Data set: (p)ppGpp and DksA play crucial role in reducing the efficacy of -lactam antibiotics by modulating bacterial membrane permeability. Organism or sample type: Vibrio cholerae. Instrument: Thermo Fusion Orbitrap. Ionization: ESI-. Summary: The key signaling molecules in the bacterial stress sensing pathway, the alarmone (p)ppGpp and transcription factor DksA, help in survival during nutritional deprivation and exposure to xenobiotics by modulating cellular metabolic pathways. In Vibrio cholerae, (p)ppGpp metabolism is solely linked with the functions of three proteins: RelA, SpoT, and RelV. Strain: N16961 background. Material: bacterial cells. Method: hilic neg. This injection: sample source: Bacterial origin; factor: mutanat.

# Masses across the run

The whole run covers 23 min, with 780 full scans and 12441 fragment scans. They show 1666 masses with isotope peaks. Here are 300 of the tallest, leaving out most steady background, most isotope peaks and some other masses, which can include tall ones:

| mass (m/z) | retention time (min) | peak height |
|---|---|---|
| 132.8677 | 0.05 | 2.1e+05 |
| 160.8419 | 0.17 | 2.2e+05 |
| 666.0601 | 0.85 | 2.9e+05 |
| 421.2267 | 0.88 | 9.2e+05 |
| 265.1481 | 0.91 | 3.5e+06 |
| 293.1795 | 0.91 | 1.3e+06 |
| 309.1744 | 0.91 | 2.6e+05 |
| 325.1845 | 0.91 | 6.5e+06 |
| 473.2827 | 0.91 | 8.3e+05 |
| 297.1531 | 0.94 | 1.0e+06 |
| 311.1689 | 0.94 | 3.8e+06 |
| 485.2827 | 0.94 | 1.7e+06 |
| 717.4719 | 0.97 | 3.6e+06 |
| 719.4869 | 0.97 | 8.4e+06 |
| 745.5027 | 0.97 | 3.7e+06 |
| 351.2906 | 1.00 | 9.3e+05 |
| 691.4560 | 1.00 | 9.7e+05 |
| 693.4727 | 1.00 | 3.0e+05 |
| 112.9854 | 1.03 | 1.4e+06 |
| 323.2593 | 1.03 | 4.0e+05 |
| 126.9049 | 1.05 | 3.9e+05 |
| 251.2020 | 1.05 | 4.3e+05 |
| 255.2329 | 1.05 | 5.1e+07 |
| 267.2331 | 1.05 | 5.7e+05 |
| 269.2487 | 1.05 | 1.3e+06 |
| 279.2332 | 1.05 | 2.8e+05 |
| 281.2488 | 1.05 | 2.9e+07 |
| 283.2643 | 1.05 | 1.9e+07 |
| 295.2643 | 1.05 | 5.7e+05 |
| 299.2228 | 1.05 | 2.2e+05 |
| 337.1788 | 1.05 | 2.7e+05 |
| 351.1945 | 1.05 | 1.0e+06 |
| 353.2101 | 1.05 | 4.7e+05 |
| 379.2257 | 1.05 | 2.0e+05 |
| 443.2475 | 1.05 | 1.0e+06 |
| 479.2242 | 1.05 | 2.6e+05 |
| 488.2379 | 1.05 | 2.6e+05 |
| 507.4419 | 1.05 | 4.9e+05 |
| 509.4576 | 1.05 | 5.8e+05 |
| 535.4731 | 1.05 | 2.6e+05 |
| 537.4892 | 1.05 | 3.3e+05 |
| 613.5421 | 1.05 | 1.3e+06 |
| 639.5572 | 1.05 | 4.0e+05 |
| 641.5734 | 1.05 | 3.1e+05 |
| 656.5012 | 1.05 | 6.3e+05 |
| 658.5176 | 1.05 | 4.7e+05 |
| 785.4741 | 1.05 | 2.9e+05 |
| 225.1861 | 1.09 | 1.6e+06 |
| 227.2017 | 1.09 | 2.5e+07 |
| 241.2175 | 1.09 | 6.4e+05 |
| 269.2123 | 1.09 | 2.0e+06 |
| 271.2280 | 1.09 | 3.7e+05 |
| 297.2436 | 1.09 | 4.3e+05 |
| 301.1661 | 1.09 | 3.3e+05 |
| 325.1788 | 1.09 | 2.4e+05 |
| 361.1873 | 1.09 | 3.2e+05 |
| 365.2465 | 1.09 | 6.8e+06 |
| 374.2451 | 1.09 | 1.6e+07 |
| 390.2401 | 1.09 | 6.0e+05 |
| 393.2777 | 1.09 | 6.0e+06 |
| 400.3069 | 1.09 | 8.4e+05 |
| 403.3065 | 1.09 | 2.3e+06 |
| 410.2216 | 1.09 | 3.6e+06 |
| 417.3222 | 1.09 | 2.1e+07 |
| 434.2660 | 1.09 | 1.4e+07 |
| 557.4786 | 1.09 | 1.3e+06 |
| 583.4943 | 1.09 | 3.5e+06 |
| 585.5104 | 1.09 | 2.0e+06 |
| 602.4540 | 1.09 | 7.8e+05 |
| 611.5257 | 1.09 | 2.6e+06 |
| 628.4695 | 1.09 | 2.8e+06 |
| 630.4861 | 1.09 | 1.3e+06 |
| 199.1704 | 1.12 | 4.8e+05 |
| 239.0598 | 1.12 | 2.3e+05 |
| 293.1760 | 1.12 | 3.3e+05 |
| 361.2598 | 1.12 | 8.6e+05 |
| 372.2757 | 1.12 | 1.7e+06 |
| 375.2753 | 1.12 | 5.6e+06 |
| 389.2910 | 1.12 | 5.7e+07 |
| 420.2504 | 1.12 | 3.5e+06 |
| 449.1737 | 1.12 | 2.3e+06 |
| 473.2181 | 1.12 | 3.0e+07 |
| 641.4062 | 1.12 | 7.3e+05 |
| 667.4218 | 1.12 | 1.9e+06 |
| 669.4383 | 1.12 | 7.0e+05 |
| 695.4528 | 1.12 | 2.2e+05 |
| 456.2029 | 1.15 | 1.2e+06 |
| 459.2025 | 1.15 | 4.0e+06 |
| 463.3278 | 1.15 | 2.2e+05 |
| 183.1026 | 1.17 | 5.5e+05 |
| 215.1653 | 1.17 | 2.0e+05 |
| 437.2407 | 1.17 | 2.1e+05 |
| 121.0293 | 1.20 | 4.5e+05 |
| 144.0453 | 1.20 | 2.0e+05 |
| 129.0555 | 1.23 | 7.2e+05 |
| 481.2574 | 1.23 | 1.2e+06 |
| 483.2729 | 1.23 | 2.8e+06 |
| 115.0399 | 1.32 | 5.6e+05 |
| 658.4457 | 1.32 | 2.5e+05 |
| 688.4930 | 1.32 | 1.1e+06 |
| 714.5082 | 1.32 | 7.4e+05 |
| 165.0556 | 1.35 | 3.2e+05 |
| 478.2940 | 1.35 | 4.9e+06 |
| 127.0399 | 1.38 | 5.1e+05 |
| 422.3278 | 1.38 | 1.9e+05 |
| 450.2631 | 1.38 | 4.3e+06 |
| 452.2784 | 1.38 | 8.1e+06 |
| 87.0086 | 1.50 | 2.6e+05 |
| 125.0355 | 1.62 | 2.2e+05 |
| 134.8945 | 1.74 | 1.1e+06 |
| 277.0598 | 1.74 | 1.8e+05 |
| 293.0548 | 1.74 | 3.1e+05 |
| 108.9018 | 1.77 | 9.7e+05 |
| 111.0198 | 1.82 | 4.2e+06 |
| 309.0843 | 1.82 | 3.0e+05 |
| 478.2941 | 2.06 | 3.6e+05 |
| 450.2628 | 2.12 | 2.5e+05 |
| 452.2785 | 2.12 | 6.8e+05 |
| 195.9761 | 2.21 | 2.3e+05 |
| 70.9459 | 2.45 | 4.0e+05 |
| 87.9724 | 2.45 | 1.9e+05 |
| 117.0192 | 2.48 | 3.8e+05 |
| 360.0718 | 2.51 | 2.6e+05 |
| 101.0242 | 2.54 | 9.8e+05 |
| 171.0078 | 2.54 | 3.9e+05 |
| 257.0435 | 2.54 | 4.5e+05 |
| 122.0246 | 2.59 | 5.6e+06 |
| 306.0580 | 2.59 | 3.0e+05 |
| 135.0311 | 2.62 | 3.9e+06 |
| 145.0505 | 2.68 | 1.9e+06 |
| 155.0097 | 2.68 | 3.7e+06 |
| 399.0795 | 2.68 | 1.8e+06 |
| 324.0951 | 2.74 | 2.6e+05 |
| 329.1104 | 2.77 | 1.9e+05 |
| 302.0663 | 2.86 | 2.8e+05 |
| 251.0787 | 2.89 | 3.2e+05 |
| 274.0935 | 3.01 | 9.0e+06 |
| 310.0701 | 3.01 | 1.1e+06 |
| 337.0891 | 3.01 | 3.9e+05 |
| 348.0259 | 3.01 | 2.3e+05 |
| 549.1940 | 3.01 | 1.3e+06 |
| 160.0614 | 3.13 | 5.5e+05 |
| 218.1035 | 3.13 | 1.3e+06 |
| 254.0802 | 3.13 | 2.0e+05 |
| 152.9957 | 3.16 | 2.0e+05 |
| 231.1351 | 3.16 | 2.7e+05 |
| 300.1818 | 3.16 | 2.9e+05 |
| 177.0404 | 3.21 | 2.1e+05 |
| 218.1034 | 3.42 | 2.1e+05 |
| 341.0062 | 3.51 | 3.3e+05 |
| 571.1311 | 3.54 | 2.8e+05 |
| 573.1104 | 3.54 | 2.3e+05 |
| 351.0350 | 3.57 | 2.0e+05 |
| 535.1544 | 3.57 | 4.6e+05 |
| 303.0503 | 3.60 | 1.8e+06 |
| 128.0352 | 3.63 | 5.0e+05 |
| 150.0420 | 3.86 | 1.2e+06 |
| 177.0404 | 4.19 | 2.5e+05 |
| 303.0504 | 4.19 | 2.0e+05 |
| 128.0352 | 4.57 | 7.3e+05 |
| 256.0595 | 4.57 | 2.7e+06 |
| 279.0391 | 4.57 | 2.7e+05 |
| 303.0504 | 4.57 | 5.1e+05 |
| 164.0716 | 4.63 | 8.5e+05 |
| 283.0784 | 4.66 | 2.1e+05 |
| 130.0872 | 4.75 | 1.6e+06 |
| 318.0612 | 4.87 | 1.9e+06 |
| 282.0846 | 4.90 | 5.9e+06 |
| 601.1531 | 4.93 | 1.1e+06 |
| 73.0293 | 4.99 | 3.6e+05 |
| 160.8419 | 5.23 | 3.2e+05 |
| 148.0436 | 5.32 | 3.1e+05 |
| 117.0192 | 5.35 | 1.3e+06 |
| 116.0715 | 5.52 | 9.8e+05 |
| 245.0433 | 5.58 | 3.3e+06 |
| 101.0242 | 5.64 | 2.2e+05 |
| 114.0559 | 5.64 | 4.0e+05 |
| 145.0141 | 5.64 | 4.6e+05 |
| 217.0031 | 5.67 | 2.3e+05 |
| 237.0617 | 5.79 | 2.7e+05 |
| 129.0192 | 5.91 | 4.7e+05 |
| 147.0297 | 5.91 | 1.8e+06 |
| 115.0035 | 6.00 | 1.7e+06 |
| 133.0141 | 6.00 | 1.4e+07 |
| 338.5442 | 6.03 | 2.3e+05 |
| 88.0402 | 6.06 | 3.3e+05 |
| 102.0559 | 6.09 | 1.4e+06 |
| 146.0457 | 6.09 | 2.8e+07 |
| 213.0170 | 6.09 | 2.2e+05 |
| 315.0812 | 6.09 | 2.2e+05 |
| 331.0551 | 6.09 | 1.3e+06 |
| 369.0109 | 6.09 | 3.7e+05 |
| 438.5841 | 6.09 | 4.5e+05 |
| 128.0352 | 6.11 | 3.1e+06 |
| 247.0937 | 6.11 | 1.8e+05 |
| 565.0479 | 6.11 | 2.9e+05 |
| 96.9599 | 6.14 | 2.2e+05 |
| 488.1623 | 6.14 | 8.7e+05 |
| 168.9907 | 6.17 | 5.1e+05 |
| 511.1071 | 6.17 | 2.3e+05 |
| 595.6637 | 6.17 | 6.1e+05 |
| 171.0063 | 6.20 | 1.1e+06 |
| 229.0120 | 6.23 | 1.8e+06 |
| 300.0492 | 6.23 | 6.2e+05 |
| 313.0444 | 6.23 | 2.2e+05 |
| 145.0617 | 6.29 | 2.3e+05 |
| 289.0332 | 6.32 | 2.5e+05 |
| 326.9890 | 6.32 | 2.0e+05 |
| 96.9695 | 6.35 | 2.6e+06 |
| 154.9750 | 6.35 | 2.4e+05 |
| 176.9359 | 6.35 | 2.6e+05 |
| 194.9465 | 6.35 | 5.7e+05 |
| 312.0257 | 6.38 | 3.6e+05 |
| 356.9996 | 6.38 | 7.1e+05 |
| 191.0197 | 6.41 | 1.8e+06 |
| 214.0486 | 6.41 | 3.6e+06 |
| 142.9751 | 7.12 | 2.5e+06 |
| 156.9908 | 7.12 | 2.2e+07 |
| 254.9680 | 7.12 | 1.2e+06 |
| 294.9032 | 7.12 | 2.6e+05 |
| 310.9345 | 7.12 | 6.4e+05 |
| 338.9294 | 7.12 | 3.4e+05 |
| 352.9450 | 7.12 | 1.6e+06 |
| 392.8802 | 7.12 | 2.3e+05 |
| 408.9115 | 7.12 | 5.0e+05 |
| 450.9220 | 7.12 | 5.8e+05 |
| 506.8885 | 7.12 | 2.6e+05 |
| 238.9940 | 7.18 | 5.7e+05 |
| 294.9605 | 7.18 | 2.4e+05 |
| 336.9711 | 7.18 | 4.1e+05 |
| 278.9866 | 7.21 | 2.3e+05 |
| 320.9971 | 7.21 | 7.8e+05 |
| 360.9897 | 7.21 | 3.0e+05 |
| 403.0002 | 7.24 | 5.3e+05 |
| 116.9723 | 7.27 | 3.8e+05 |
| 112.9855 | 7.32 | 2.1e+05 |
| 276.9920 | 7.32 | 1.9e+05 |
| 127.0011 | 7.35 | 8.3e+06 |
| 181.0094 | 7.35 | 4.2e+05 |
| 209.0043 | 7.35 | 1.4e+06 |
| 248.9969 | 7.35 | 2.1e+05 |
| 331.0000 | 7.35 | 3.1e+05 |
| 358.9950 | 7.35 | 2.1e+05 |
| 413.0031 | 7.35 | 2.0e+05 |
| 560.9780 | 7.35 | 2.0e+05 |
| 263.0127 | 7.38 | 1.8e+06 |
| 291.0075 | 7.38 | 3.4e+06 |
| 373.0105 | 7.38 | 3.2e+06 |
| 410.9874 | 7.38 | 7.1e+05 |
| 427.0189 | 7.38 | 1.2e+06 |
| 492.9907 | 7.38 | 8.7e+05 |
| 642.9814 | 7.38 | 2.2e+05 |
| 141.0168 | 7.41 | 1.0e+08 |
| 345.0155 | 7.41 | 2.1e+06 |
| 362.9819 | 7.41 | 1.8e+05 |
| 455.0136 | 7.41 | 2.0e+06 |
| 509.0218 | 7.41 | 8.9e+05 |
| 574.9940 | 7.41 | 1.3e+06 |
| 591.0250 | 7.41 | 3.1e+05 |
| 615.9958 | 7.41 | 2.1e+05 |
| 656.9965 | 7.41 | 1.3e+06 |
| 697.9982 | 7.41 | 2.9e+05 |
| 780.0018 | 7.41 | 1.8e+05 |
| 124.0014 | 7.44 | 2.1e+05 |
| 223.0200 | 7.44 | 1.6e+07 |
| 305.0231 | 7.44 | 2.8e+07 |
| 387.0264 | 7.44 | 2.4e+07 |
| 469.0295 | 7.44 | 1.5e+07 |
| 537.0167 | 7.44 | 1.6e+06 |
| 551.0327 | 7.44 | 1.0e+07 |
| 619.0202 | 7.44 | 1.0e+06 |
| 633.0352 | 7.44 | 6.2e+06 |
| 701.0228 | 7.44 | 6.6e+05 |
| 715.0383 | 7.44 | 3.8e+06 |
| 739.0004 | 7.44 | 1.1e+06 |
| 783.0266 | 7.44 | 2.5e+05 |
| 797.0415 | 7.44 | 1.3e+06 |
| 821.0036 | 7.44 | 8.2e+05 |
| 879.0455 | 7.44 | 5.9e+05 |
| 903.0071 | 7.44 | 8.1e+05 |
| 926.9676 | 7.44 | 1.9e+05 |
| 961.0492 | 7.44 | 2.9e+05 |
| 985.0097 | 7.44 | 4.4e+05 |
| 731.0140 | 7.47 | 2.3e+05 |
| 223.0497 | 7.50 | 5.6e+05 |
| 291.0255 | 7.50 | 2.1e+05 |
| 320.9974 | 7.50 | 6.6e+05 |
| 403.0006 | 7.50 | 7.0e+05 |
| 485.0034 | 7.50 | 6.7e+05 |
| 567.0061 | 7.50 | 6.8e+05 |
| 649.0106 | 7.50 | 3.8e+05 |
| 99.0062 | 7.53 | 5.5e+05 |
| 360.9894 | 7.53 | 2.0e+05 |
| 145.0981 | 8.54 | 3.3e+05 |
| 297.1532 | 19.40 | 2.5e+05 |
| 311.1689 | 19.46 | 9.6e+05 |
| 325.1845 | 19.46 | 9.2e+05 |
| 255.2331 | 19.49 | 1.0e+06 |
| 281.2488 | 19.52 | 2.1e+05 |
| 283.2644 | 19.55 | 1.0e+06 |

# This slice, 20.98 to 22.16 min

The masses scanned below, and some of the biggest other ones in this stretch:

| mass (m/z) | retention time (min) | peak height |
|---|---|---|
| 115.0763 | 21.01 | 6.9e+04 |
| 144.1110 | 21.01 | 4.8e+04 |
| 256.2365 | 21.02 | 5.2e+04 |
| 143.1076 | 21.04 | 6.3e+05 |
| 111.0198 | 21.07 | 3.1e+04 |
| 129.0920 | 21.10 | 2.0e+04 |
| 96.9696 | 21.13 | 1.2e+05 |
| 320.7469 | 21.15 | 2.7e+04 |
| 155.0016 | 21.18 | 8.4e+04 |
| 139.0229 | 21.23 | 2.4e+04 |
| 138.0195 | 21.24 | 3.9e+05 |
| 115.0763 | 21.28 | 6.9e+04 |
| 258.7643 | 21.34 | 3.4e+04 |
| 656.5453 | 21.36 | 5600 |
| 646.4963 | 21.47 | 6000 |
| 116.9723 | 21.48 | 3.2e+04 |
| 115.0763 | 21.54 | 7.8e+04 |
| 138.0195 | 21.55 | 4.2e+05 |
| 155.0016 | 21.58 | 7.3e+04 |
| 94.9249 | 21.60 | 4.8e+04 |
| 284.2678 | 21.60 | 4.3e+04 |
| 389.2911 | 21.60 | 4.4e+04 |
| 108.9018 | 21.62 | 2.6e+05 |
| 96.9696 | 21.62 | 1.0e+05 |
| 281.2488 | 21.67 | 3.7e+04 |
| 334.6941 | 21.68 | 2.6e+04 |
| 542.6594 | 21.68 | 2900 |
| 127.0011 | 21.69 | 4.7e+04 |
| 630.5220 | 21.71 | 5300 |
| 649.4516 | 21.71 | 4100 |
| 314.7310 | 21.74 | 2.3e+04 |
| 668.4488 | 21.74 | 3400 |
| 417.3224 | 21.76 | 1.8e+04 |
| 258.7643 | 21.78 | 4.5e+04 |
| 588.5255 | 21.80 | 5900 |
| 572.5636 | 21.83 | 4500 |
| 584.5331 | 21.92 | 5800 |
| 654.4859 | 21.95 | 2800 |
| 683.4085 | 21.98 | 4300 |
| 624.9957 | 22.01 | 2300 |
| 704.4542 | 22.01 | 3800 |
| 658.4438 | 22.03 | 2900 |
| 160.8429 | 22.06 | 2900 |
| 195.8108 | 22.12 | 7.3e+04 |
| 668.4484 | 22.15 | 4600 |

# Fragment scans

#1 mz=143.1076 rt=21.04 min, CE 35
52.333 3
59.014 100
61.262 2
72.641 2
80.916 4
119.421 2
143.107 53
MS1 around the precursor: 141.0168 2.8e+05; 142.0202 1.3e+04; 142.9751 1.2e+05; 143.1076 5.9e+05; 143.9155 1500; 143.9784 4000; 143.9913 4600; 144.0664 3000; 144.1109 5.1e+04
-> Ion C8H15O2-, likely [M-H]- of C8H16O2; structure open.
Ranked candidates for C8H16O2 [M-H]-:
- octanoate, CCCCCCCC(=O)O 27%
- Hexyl acetate, CCCCCCOC(C)=O 6%
- not listed 67%
Peak formulas, by exact mass:
- m/z 59.014 C2H3O2- (C6H12 lost)
- m/z 143.107 C8H15O2- precursor

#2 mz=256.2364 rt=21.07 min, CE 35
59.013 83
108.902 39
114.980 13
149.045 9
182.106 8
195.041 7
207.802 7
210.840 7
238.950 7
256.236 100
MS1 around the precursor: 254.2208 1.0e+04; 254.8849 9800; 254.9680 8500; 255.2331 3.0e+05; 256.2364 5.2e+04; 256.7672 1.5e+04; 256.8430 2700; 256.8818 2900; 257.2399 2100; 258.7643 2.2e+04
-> Tentative composition C16H31O2-. The selected precursor is its M+1 isotope peak.

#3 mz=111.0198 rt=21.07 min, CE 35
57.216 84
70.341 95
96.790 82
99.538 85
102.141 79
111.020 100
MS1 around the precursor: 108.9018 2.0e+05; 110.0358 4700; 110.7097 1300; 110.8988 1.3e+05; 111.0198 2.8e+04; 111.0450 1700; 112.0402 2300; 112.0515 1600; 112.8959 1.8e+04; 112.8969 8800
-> Composition C4H3N2O2-; not identified further. A better scan would help confirm this. Some main peaks are unassigned, so the spectrum may be mixed. The spectrum may be mixed.

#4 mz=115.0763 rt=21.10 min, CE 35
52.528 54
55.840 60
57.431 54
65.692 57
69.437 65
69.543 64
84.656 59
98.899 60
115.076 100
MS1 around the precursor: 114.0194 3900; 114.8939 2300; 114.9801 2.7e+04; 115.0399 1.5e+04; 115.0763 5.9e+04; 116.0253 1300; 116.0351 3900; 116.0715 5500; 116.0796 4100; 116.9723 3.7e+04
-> Tentative composition C6H11O2-. A better scan would help confirm this. Some main peaks are unassigned, so the spectrum may be mixed.

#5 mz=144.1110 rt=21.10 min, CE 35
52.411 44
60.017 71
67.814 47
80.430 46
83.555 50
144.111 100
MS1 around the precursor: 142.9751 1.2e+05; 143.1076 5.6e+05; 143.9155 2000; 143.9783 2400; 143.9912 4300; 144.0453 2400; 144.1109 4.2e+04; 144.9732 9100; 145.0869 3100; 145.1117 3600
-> Tentative composition C8H15O2-. The selected precursor is its M+1 isotope peak.

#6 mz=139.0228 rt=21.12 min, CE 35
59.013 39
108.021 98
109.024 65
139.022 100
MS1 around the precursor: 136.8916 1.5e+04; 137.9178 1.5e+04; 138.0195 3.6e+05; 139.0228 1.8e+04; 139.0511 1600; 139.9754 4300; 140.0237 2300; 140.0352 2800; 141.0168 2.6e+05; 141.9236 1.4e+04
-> Composition C6H4NO3-; not identified further. The selected precursor is its M+1 isotope peak.

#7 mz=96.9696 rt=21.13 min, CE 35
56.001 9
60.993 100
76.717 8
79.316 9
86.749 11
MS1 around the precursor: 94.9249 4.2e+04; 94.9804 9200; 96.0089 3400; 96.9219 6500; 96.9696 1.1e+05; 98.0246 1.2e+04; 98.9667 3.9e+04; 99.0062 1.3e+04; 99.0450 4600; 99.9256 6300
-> Tentative composition CH2ClO3-. A better scan would help confirm this.
Peak formulas, by exact mass:
- m/z 60.993 CHO3- (HCl lost)

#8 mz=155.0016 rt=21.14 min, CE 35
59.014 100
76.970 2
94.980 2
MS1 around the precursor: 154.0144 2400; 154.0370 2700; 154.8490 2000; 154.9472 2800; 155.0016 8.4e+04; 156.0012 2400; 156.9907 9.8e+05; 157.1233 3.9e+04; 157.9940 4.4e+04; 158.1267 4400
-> Tentative composition C3H7O5S-. This spectrum alone may not be enough to confirm it.
Ranked candidates for C3H8O5S [M-H]-:
- LLQ, O=S(=O)(O)CC(O)CO 45%
- 2,2-dihydroxypropane-1-sulfonic acid, CC(O)(O)CS(=O)(=O)O 3%
- not listed 52%
Peak formulas, by exact mass:
- m/z 59.014 C2H3O2- (CH4O3S lost)

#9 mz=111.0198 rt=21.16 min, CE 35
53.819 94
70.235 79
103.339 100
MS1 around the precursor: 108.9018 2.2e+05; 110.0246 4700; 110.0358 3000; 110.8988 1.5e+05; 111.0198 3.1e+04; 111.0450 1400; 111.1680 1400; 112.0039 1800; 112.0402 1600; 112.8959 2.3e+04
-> Composition C4H3N2O2-; not identified further. A better scan would help confirm this. Some main peaks are unassigned, so the spectrum may be mixed. The spectrum may be mixed.

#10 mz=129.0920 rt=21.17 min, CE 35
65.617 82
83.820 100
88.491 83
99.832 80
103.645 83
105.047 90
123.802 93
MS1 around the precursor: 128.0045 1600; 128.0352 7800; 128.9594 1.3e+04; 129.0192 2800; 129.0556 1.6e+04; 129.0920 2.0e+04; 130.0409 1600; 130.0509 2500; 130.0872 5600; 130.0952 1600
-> Tentative composition C7H13O2-. A better scan would help confirm this. Some main peaks are unassigned, so the spectrum may be mixed. The spectrum may be mixed.

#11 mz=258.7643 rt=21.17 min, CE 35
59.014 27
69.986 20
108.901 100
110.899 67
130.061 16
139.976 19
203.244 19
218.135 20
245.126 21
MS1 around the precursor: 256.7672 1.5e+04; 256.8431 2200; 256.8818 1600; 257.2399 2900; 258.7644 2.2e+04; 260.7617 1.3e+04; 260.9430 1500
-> Reads as inorganic or metal-containing ion. A better scan would help confirm this.

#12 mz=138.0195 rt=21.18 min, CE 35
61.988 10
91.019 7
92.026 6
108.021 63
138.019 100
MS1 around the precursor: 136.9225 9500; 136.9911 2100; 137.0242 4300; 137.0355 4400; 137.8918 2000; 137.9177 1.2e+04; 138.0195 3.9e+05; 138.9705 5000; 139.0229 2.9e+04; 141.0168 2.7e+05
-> Composition C6H4NO3-; not identified further.

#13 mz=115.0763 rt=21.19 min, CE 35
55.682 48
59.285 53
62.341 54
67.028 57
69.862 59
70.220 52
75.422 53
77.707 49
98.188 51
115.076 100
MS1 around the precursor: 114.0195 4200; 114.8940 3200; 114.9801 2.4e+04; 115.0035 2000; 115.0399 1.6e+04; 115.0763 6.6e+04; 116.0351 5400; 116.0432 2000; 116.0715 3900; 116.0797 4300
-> Tentative composition C6H11O2-. A better scan would help confirm this. Some main peaks are unassigned, so the spectrum may be mixed.

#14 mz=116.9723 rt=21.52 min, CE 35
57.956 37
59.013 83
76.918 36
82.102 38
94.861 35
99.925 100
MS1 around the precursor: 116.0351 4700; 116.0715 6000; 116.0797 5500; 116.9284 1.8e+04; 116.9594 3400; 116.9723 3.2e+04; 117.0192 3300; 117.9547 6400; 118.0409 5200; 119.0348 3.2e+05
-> Reads as inorganic or metal-containing ion.

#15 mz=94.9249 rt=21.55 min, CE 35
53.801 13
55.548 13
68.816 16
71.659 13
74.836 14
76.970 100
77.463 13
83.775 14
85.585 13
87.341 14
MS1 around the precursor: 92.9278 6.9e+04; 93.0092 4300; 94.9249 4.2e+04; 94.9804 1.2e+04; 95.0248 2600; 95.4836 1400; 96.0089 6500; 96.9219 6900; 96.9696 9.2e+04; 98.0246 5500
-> Reads as inorganic or metal-containing ion. A better scan would help confirm this.

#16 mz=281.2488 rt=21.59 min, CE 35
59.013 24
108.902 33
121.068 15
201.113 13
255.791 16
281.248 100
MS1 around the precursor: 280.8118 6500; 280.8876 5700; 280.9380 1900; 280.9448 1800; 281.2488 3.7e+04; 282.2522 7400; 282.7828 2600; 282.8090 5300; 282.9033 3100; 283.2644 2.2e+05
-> Tentative composition C18H33O2-.

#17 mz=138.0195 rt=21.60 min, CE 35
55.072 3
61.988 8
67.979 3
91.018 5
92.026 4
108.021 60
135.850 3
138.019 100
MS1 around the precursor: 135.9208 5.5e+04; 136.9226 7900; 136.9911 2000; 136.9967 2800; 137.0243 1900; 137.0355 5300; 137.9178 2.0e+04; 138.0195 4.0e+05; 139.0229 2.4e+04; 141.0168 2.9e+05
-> Composition C6H4NO3-; not identified further.

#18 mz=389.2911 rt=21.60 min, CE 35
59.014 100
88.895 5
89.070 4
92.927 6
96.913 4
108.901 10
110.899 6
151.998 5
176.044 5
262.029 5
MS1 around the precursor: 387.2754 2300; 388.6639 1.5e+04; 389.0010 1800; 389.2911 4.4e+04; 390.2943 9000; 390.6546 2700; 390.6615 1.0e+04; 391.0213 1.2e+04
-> Tentative composition C21H41O6-. A better scan would help confirm this.
Peak formulas, by exact mass:
- m/z 59.014 C2H3O2-

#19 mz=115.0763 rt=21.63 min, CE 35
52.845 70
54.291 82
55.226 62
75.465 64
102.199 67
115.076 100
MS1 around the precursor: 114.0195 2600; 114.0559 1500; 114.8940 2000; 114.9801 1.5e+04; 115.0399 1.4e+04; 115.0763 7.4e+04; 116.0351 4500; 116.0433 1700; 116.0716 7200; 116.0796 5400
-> Tentative composition C6H11O2-. A better scan would help confirm this. Some main peaks are unassigned, so the spectrum may be mixed.

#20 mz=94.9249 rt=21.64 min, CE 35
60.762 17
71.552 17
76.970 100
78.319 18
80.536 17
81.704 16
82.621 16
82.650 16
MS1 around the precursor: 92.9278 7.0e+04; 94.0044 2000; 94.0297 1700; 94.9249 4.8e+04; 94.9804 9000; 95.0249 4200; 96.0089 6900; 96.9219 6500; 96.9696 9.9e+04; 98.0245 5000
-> Reads as inorganic or metal-containing ion. A better scan would help confirm this.

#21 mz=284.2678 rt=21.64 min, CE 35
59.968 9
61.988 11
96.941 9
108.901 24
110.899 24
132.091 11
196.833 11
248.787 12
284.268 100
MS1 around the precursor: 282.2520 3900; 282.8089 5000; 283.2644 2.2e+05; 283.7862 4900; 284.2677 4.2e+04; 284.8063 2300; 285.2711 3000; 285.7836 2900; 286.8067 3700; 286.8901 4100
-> Tentative composition C18H35O2-. The selected precursor is its M+1 isotope peak.

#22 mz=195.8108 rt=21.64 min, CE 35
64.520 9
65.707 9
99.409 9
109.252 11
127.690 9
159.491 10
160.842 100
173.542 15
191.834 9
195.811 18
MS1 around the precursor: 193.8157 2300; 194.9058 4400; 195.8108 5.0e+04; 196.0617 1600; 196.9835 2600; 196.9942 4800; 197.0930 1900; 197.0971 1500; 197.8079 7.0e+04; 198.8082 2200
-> Reads as inorganic or metal-containing ion. A better scan would help confirm this.

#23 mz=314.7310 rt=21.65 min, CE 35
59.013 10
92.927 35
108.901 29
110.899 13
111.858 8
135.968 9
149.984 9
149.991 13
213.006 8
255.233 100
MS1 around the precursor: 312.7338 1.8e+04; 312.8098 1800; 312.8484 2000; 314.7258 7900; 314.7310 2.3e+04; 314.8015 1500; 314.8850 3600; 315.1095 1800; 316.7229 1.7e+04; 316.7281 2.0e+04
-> Reads as inorganic or metal-containing ion.

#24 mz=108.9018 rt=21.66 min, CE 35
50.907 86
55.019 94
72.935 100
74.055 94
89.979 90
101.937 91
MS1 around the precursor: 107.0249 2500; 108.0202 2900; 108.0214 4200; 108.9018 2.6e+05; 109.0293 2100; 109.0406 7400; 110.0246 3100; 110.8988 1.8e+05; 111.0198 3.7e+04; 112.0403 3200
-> Reads as inorganic or metal-containing ion.

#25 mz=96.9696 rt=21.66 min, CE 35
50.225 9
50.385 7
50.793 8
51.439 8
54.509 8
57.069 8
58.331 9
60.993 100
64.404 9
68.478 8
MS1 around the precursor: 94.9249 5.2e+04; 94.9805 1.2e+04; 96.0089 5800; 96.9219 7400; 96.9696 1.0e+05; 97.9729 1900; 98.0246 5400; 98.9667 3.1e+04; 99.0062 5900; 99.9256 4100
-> Tentative composition CH2ClO3-. A better scan would help confirm this.
Peak formulas, by exact mass:
- m/z 60.993 CHO3- (HCl lost)

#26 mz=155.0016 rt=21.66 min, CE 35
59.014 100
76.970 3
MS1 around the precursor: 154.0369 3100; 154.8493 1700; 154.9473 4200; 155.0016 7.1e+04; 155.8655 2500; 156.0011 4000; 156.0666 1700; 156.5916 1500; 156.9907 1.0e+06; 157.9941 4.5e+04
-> Tentative composition C3H7O5S-. This spectrum alone may not be enough to confirm it.
Ranked candidates for C3H8O5S [M-H]-:
- LLQ, O=S(=O)(O)CC(O)CO 45%
- 2,2-dihydroxypropane-1-sulfonic acid, CC(O)(O)CS(=O)(=O)O 3%
- not listed 52%
Peak formulas, by exact mass:
- m/z 59.014 C2H3O2- (CH4O3S lost)

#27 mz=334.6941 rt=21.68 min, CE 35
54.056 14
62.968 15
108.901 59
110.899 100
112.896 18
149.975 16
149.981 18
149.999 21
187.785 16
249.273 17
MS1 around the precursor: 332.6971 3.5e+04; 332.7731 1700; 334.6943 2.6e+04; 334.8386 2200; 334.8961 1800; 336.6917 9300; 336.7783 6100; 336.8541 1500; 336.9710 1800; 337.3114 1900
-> Reads as inorganic or metal-containing ion.

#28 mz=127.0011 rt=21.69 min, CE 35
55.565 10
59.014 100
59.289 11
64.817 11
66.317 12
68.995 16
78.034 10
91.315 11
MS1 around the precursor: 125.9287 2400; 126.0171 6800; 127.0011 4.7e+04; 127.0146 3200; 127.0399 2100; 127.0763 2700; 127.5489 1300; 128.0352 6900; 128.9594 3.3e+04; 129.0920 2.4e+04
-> Ion C3H2F3O2-, likely [M-H]- of C3H3F3O2; structure open. Some main peaks are unassigned, so the spectrum may be mixed.

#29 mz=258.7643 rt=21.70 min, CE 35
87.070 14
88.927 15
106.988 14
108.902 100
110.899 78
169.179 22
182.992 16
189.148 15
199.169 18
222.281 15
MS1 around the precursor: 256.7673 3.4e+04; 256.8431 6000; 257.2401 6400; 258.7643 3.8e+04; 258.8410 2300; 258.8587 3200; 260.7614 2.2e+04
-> Reads as inorganic or metal-containing ion. A better scan would help confirm this.

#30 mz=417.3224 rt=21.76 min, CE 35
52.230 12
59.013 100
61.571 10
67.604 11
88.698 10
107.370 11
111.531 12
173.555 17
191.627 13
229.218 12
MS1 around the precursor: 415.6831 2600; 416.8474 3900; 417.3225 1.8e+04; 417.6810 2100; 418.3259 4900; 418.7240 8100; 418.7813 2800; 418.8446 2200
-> Tentative composition C23H45O6-. A better scan would help confirm this.

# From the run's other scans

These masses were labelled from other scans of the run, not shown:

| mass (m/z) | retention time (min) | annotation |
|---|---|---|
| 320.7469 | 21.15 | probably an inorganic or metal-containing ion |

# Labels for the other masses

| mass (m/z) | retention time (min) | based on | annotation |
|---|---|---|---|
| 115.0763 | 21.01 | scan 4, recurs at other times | tentatively C6H11O2- (the spectrum may be mixed) (perhaps background, or a peak's tail) |
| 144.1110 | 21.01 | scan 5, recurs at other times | perhaps an isotope peak of C8H15O2- (perhaps background, or a peak's tail) |
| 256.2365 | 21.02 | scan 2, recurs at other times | perhaps an isotope peak of C16H31O2- (perhaps background, or a peak's tail) |
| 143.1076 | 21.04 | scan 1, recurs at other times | probably C8H16O2 [M-H]- (perhaps background, or a peak's tail) |
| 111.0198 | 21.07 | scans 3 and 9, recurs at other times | probably C4H3N2O2- (the spectrum may be mixed) (perhaps background, or a peak's tail) |
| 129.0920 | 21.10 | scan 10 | tentatively C7H13O2- (the spectrum may be mixed) |
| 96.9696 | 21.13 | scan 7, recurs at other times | tentatively CH2ClO3- (perhaps background, or a peak's tail) |
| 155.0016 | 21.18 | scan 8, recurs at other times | tentatively C3H7O5S- (perhaps background, or a peak's tail) |
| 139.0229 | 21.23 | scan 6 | perhaps an isotope peak of C6H4NO3- |
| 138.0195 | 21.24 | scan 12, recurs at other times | probably C6H4NO3- (perhaps background, or a peak's tail) |
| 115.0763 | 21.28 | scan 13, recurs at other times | tentatively C6H11O2- (the spectrum may be mixed) (perhaps background, or a peak's tail) |
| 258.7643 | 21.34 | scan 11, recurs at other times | probably an inorganic or metal-containing ion (perhaps background, or a peak's tail) |
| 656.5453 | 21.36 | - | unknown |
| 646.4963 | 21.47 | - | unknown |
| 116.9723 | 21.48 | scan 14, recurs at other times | probably an inorganic or metal-containing ion (perhaps background, or a peak's tail) |
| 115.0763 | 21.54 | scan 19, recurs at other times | tentatively C6H11O2- (the spectrum may be mixed) (perhaps background, or a peak's tail) |
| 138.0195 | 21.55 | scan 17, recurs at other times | probably C6H4NO3- (perhaps background, or a peak's tail) |
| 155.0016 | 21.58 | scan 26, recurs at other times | tentatively C3H7O5S- (perhaps background, or a peak's tail) |
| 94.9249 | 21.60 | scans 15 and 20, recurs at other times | probably an inorganic or metal-containing ion (perhaps background, or a peak's tail) |
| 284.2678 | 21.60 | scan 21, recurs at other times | perhaps an isotope peak of C18H35O2- (perhaps background, or a peak's tail) |
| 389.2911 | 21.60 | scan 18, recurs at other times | tentatively C21H41O6- (perhaps background, or a peak's tail) |
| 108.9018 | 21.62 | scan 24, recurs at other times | probably an inorganic or metal-containing ion (perhaps background, or a peak's tail) |
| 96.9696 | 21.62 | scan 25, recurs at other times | tentatively CH2ClO3- (perhaps background, or a peak's tail) |
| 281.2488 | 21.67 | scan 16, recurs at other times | tentatively C18H33O2- (perhaps background, or a peak's tail) |
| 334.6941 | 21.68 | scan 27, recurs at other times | probably an inorganic or metal-containing ion (perhaps background, or a peak's tail) |
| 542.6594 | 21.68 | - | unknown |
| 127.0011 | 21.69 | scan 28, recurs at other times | probably C3H3F3O2 [M-H]- (the spectrum may be mixed) (perhaps background, or a peak's tail) |
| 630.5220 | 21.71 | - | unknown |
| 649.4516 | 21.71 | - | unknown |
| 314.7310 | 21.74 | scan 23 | probably an inorganic or metal-containing ion |
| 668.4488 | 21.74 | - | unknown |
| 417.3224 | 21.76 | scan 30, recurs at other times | tentatively C23H45O6- (perhaps background, or a peak's tail) |
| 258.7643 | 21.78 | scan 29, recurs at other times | probably an inorganic or metal-containing ion (perhaps background, or a peak's tail) |
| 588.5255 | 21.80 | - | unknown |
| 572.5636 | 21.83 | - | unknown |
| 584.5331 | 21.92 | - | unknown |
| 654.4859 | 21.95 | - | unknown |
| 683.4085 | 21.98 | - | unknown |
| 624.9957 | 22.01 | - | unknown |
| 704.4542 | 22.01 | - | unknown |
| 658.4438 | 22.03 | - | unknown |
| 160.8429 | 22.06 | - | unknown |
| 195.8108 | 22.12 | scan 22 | probably an inorganic or metal-containing ion |
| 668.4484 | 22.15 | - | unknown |